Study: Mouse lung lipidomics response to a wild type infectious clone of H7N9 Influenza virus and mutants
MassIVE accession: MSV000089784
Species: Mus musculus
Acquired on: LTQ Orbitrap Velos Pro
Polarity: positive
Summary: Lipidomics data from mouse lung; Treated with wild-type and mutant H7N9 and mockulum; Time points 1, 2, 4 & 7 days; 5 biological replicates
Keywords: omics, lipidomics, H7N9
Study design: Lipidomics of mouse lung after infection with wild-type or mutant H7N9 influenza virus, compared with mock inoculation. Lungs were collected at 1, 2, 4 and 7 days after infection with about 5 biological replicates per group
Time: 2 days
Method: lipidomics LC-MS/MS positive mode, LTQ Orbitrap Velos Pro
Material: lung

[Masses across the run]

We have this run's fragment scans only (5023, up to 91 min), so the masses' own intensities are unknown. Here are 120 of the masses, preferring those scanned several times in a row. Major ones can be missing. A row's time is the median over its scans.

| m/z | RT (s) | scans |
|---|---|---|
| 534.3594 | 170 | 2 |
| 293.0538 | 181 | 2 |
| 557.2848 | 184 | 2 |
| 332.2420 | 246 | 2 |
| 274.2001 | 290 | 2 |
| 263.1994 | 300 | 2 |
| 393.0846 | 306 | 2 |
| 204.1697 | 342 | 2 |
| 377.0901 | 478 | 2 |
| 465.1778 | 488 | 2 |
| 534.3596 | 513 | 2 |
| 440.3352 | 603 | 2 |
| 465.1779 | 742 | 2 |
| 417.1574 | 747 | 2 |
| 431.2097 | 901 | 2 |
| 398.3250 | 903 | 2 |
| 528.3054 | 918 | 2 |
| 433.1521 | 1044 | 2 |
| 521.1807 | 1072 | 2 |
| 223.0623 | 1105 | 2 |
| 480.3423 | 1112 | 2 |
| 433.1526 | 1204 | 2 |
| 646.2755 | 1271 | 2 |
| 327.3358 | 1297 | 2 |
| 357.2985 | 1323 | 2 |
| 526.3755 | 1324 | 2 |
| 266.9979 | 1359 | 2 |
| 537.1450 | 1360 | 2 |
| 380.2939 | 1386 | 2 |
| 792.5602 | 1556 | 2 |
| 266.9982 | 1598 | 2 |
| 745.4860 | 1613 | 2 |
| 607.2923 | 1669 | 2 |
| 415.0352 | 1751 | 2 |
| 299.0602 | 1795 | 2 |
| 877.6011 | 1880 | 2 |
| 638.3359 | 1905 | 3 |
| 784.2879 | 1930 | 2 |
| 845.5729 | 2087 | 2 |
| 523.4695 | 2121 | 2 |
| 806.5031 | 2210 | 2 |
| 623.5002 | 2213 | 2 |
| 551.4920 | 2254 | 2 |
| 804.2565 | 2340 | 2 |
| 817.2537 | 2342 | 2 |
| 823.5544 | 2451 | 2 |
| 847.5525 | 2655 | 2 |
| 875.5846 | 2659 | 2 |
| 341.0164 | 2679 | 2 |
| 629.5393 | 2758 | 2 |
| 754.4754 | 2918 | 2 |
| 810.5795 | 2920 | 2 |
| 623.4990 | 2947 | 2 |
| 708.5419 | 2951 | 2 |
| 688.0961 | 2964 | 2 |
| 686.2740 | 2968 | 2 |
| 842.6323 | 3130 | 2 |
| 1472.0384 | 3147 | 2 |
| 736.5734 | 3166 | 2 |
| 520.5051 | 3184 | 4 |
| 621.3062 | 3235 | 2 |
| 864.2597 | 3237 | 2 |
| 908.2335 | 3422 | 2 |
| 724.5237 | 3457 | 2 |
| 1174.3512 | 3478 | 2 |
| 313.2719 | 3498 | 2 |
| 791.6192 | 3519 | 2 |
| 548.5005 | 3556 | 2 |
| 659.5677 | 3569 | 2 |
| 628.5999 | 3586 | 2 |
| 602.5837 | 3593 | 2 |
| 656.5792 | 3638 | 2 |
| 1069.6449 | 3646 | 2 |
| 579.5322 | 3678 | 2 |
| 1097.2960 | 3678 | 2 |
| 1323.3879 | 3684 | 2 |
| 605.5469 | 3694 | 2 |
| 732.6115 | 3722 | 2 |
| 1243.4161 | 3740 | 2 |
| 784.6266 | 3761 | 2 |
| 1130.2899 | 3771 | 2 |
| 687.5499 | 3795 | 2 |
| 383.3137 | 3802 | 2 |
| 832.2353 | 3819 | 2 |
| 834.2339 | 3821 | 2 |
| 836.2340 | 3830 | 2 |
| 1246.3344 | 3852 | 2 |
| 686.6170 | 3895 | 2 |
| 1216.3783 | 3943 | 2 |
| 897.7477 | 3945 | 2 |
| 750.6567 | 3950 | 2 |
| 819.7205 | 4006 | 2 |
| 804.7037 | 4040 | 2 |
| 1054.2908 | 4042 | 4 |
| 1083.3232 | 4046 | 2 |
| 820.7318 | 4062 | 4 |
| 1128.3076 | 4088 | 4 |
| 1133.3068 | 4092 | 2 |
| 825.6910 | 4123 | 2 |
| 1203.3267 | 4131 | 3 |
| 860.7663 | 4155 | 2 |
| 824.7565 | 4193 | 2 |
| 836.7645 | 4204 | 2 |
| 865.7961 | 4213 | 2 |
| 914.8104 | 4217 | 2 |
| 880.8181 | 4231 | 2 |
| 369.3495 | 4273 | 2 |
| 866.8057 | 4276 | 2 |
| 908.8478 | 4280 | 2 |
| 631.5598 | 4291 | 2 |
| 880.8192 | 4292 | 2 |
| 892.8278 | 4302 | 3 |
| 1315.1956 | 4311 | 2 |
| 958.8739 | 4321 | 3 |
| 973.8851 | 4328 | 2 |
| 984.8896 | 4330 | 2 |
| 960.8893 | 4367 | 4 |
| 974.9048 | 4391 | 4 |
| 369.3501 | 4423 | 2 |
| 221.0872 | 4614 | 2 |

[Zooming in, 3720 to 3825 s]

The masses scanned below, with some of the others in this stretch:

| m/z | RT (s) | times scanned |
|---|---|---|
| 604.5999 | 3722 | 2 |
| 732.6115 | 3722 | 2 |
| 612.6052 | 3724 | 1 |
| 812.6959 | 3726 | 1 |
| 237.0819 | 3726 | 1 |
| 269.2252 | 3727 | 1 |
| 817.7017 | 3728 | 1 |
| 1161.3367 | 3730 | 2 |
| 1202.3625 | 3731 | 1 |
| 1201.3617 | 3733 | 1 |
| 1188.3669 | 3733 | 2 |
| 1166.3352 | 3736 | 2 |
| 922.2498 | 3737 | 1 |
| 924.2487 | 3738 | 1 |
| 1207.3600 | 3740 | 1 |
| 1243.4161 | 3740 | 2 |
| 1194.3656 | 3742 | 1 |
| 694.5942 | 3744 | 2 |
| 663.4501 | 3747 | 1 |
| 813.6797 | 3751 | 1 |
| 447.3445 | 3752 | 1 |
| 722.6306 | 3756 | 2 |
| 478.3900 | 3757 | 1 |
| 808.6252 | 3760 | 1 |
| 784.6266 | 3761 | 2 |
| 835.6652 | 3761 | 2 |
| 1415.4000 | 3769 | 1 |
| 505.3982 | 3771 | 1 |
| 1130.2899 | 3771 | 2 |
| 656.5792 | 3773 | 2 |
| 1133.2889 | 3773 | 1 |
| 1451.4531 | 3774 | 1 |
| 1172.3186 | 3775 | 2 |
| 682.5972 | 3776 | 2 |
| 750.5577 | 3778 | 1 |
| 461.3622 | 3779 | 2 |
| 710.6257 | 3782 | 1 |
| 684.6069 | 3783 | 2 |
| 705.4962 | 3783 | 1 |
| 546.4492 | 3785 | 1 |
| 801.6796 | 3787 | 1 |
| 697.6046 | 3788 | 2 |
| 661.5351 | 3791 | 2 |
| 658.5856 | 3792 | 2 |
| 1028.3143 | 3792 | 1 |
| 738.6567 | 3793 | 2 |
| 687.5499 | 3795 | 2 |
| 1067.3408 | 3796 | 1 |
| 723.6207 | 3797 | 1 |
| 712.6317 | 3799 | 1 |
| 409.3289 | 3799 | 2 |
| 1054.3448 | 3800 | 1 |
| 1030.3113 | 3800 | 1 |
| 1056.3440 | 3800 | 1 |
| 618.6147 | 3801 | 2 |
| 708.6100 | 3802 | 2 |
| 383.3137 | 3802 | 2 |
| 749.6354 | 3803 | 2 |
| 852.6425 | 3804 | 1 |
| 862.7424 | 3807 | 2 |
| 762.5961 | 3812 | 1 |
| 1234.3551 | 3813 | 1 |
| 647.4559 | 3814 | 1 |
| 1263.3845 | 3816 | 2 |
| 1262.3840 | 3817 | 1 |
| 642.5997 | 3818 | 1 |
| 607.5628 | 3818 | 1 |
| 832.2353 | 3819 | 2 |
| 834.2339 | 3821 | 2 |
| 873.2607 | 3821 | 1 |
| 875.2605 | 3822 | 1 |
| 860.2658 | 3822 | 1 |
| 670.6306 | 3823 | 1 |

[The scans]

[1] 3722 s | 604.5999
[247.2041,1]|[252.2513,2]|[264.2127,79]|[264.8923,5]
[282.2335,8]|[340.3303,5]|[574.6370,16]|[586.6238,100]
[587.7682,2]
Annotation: Composition C40H78NO2+; not identified further. This scan alone may not settle the call. Some main peaks are unassigned, so the spectrum may be mixed.

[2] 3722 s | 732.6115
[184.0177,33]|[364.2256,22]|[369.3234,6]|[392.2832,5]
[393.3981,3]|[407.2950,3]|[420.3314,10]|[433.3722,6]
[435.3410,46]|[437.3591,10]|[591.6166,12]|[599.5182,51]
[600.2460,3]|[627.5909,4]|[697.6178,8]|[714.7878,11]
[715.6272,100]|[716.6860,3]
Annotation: Composition C45H82NO6+; not identified further. This scan alone may not settle the call. Some main peaks are unassigned, so the spectrum may be mixed.

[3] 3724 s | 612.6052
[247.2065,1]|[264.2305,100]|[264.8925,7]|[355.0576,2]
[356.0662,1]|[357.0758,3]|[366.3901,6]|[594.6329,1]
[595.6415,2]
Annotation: Ranked ion formulas (unconfirmed): C42H78NO+, score 0.61.

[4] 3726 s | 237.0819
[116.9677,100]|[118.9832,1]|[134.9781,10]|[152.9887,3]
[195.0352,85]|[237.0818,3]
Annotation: Likely inorganic or metal-containing ion. (p = 0.93)

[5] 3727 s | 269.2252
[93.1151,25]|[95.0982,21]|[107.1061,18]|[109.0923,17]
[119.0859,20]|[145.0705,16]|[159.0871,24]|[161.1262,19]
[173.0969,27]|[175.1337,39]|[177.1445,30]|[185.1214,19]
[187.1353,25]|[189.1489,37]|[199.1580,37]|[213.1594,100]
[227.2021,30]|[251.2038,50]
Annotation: Fragments with one fitting formula: 119.0859 C9H11+.

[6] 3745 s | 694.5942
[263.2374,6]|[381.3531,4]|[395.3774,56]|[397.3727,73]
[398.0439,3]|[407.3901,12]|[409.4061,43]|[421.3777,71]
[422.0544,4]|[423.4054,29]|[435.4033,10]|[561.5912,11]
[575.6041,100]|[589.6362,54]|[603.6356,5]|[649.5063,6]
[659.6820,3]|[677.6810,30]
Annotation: Composition C42H80NO6+; not identified further. This scan alone may not settle the call.

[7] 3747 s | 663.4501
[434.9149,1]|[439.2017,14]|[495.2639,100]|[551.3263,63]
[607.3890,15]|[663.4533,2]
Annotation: Likely Tris(2,4-di-tert-butylphenyl)phosphate, CC(C)(C)c1ccc(OP(=O)(Oc2ccc(C(C)(C)C)cc2C(C)(C)C)Oc2ccc(C(C)(C)C)cc2C(C)(C)C)c(C(C)(C)C)c1 (C42H63O4P, [M+H]+). (p = 0.80).
Ranked candidates for C42H63O4P [M+H]+: Tris(2,4-di-tert-butylphenyl)phosphate, CC(C)(C)c1ccc(OP(=O)(Oc2ccc(C(C)(C)C)cc2C(C)(C)C)Oc2ccc(C(C)(C)C)cc2C(C)(C)C)c(C(C)(C)C)c1: 80%; tris(3,5-ditert-butylphenyl) phosphate, CC(C)(C)c1cc(OP(=O)(Oc2cc(C(C)(C)C)cc(C(C)(C)C)c2)Oc2cc(C(C)(C)C)cc(C(C)(C)C)c2)cc(C(C)(C)C)c1: 4%; none of these: 16%
Fragment ions: m/z 439.2017 C26H32O4P+; m/z 495.2639 C30H40O4P+; m/z 551.3263 C34H48O4P+; m/z 607.3890 C38H56O4P+ (loss of C4H8); m/z 663.4533 C42H64O4P+ precursor

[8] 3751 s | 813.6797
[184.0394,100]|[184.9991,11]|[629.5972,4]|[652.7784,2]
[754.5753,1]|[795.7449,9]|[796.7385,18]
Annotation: Best ion formula, uncertain: C47H94N2O6P+. This scan alone may not settle the call. (p = 0.71).
Fragment ions: m/z 184.0394 C11H6NO2+; m/z 184.9991 C7H6O4P+

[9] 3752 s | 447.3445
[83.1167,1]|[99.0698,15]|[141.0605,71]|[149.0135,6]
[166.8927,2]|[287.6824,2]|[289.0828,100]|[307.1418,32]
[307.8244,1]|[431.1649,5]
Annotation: Best ion formula, uncertain: C28H47O4+. This scan alone may not settle the call. Some main peaks are unassigned, so the spectrum may be mixed.

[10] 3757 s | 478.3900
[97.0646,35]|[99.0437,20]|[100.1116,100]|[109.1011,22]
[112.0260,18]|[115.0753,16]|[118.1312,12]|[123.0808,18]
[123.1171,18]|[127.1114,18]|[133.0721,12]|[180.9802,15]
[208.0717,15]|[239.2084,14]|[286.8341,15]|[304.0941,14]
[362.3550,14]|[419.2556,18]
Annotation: Ranked ion formulas (unconfirmed): C26H56NO4S+, score 0.15. Fragments with one fitting formula: 127.1114 C8H15O+, 123.1171 C9H15+, 123.0808 C8H11O+, 115.0753 C6H11O2+, 109.1011 C8H13+, 100.1116 C6H14N+, 99.0437 C5H7O2+, 97.0646 C6H9O+.

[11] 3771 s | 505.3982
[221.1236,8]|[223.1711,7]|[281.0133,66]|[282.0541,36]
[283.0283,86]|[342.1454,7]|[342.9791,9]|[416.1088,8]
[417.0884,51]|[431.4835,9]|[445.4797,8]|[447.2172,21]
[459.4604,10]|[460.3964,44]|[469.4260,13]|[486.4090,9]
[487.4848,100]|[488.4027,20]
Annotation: Likely siloxane background ion. This scan alone may not settle the call. (p = 0.93)

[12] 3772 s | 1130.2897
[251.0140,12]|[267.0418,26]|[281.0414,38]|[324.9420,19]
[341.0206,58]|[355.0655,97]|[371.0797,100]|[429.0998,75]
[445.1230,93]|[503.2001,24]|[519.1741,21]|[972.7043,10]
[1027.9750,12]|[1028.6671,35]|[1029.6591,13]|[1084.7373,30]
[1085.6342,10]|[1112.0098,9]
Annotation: Likely siloxane background ion. This scan alone may not settle the call. (p = 0.93)

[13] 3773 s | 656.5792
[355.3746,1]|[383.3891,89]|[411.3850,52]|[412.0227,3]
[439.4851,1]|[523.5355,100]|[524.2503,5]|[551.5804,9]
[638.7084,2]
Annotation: Composition C39H78NO6+; not identified further. This scan alone may not settle the call.

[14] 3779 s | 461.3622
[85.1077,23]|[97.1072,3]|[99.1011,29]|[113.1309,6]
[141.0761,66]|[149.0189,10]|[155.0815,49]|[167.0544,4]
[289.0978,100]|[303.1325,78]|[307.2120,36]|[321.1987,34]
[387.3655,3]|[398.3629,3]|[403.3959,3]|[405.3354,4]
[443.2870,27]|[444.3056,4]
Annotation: Best ion formula, uncertain: C29H49O4+. This scan alone may not settle the call. Some main peaks are unassigned, so the spectrum may be mixed.

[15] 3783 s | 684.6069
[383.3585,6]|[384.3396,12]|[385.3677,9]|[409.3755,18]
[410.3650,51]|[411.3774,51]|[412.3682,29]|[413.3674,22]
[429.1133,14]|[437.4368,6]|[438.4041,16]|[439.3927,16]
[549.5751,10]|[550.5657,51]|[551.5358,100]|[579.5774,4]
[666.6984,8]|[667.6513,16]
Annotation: Best ion formula, uncertain: C41H82NO6+. This scan alone may not settle the call.

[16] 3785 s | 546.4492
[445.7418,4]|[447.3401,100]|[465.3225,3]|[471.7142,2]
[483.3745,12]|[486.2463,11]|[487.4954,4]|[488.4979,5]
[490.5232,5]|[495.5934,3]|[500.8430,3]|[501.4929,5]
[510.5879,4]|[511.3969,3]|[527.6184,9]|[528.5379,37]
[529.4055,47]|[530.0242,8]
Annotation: Best ion formula, uncertain: C34H60NO4+. Some main peaks are unassigned, so the spectrum may be mixed.

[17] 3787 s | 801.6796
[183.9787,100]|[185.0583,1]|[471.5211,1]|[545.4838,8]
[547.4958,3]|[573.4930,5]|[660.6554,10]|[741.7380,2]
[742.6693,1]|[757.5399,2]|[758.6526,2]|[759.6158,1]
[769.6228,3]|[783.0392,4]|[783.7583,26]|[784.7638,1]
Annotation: Best ion formula, uncertain: C46H94N2O6P+.

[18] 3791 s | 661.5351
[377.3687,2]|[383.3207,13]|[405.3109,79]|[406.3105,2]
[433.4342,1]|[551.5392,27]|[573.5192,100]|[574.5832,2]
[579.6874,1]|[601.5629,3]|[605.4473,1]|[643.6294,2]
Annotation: C39H74NaO6+; most likely C39H74O6 as [M+Na]+. No structure assigned. (p = 0.92). Class: Glycerolipids. This scan alone may not settle the call.
Fragment ions: m/z 551.5392 C36H71O3+; m/z 573.5192 C36H70NaO3+ (loss of C3H4O3)

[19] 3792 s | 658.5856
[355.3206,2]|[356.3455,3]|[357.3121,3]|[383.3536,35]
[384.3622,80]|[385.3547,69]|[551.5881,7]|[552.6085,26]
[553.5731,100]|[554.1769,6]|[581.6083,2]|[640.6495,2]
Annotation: Best ion formula, uncertain: C39H78NO6+. What was isolated is the M+2 isotope of that ion.

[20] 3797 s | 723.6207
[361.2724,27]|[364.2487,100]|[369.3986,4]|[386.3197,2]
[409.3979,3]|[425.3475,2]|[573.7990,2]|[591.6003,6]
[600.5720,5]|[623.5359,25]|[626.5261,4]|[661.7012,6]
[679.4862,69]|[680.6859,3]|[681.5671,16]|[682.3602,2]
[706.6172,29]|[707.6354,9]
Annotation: Best ion formula, uncertain: C43H83N2O6+. This ion alone may not settle the call. (p = 0.64).
Fragment ions: m/z 361.2724 C23H37O3+; m/z 364.2487 C21H34NO4+; m/z 600.5720 C40H74NO2+; m/z 706.6172 C43H82N2O5+•

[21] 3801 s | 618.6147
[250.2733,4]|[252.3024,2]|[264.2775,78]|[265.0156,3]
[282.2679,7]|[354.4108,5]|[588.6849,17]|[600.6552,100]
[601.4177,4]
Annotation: Composition C41H80NO2+; not identified further. This scan alone may not settle the call. Some main peaks are unassigned, so the spectrum may be mixed.

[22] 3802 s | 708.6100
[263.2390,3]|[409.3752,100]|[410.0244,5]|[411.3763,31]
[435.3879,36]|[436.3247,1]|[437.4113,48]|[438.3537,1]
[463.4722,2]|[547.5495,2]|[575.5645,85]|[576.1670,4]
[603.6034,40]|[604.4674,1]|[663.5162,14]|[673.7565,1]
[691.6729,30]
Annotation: Composition C43H82NO6+; not identified further. This scan alone may not settle the call.

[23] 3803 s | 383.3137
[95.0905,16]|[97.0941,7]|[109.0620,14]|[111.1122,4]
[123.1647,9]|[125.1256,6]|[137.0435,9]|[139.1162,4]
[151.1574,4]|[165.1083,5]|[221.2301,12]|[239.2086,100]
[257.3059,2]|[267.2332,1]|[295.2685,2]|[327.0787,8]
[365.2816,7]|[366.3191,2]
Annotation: Composition C23H43O4+; not identified further. This scan alone may not settle the call. Some main peaks are unassigned, so the spectrum may be mixed.

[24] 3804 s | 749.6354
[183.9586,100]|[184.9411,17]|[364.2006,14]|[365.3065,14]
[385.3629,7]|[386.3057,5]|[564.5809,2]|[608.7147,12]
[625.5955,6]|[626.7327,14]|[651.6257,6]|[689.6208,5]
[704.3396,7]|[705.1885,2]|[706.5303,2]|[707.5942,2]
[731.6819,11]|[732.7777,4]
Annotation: Composition C45H85N2O6+; not identified further. This ion alone may not settle the call.

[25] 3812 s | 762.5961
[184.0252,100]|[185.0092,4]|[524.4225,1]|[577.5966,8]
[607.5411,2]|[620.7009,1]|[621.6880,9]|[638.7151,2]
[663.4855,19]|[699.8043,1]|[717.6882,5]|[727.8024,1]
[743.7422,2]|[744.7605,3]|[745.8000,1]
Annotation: Best ion formula, uncertain: C42H85NO8P+. This scan alone may not settle the call.

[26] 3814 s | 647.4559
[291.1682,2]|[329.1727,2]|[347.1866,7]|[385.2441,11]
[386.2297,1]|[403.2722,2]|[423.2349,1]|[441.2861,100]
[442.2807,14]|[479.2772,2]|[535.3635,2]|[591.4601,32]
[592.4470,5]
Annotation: Composition C42H64O3P+; not identified further. This scan alone may not settle the call.

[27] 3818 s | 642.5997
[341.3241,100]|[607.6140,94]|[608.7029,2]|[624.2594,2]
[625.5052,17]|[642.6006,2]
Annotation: Best ion formula, uncertain: C39H80NO5+. Some main peaks are unassigned, so the spectrum may be mixed.

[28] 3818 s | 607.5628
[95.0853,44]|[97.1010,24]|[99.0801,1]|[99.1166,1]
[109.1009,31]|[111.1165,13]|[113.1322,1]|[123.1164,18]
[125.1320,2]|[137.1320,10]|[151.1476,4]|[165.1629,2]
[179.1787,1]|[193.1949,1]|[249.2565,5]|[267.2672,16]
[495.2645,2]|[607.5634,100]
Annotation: Composition C39H75O4+; not identified further. (p = 1.00). Class: Glycerolipids.
Fragment ions: m/z 95.0853 C7H11+; m/z 97.1010 C7H13+; m/z 109.1009 C8H13+; m/z 111.1165 C8H15+; m/z 123.1164 C9H15+; m/z 125.1320 C9H17+; m/z 137.1320 C10H17+; m/z 151.1476 C11H19+; m/z 249.2565 C18H33+; m/z 267.2672 C18H35O+; m/z 607.5634 C39H75O4+ precursor

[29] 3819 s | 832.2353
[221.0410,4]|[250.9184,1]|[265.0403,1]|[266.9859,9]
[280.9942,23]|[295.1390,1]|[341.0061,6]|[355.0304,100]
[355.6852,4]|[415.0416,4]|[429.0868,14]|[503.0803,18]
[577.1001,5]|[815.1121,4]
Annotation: Likely siloxane background ion. This scan alone may not settle the call. (p = 0.93)

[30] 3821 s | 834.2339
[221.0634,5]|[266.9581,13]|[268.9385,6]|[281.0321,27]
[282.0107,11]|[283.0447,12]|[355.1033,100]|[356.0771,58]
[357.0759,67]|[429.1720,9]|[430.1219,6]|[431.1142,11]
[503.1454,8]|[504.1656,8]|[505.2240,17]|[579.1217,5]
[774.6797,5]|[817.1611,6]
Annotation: Likely siloxane background ion. This scan alone may not settle the call. (p = 0.93)

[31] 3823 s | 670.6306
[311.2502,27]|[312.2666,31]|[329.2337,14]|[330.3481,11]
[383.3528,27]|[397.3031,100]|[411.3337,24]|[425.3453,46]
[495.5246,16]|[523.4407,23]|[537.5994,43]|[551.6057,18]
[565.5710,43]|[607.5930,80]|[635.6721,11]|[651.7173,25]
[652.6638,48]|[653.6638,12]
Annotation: Best ion formula, uncertain: C41H84NO5+.

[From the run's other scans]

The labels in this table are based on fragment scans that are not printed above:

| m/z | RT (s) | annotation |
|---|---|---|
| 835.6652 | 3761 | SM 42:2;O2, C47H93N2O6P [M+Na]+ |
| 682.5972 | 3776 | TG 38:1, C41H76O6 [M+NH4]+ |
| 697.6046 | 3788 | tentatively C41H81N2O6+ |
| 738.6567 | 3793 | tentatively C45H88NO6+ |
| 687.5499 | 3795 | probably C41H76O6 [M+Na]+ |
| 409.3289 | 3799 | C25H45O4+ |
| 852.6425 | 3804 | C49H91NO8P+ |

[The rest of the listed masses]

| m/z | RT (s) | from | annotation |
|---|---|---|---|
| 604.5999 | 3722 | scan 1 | probably C40H78NO2+ (the spectrum may be mixed) |
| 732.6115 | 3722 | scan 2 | probably C45H82NO6+ (the spectrum may be mixed) |
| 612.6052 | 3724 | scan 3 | unknown |
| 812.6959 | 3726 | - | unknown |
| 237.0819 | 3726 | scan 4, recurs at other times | probably an inorganic or metal-containing ion (perhaps background, or a peak's tail) |
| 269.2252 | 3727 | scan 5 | unknown |
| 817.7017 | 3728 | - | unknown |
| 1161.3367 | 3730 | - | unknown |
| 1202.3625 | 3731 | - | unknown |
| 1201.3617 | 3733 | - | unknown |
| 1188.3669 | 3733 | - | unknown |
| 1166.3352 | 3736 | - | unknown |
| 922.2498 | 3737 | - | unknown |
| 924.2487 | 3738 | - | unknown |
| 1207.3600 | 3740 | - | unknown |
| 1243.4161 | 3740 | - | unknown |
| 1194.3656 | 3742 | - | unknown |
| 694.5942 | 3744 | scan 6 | probably C42H80NO6+ |
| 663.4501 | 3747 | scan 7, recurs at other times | likely Tris(2,4-di-tert-butylphenyl)phosphate, C42H63O4P [M+H]+, usually a lab contaminant (perhaps background, or a peak's tail) |
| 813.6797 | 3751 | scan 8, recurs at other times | tentatively C47H94N2O6P+ (perhaps background, or a peak's tail) |
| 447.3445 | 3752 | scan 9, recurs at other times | tentatively C28H47O4+ (the spectrum may be mixed) (perhaps background, or a peak's tail) |
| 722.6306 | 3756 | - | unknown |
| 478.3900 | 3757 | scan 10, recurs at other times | unknown (perhaps background, or a peak's tail) |
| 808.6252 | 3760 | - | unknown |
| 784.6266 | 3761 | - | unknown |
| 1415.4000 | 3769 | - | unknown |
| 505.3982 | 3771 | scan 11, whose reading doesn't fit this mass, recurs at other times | unknown (perhaps background, or a peak's tail) |
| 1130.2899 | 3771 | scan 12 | probably a siloxane background ion |
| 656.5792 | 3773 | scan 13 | probably C39H78NO6+ |
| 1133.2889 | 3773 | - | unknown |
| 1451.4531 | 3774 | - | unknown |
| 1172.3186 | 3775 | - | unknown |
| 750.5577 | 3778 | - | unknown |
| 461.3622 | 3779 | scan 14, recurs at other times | tentatively C29H49O4+ (the spectrum may be mixed) (perhaps background, or a peak's tail) |
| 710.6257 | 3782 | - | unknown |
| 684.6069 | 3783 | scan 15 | tentatively C41H82NO6+ |
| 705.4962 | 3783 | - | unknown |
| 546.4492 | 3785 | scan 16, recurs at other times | tentatively C34H60NO4+ (the spectrum may be mixed) (perhaps background, or a peak's tail) |
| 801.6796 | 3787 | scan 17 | tentatively C46H94N2O6P+ |
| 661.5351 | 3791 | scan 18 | probably C39H74O6 [M+Na]+ |
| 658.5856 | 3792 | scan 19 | perhaps an isotope peak of C39H78NO6+ |
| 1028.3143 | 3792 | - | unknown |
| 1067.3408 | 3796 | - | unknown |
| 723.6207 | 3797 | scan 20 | tentatively C43H83N2O6+ |
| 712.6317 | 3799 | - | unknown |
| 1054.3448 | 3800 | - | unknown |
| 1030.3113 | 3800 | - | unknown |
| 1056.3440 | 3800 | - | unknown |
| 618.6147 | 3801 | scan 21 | probably C41H80NO2+ (the spectrum may be mixed) |
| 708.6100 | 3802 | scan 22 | probably C43H82NO6+ |
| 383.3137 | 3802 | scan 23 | probably C23H43O4+ (the spectrum may be mixed) |
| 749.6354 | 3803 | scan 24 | probably C45H85N2O6+ |
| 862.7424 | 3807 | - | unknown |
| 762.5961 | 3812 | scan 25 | tentatively C42H85NO8P+ |
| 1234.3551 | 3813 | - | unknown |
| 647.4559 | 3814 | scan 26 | probably C42H64O3P+ |
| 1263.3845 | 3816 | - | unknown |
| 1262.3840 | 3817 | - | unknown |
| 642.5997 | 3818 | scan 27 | tentatively C39H80NO5+ (the spectrum may be mixed) |
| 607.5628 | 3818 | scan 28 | C39H75O4+ |
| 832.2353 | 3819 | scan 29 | probably a siloxane background ion |
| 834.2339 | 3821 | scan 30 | probably a siloxane background ion |
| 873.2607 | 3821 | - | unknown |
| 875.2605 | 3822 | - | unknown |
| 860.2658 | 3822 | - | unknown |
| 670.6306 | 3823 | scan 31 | tentatively C41H84NO5+ |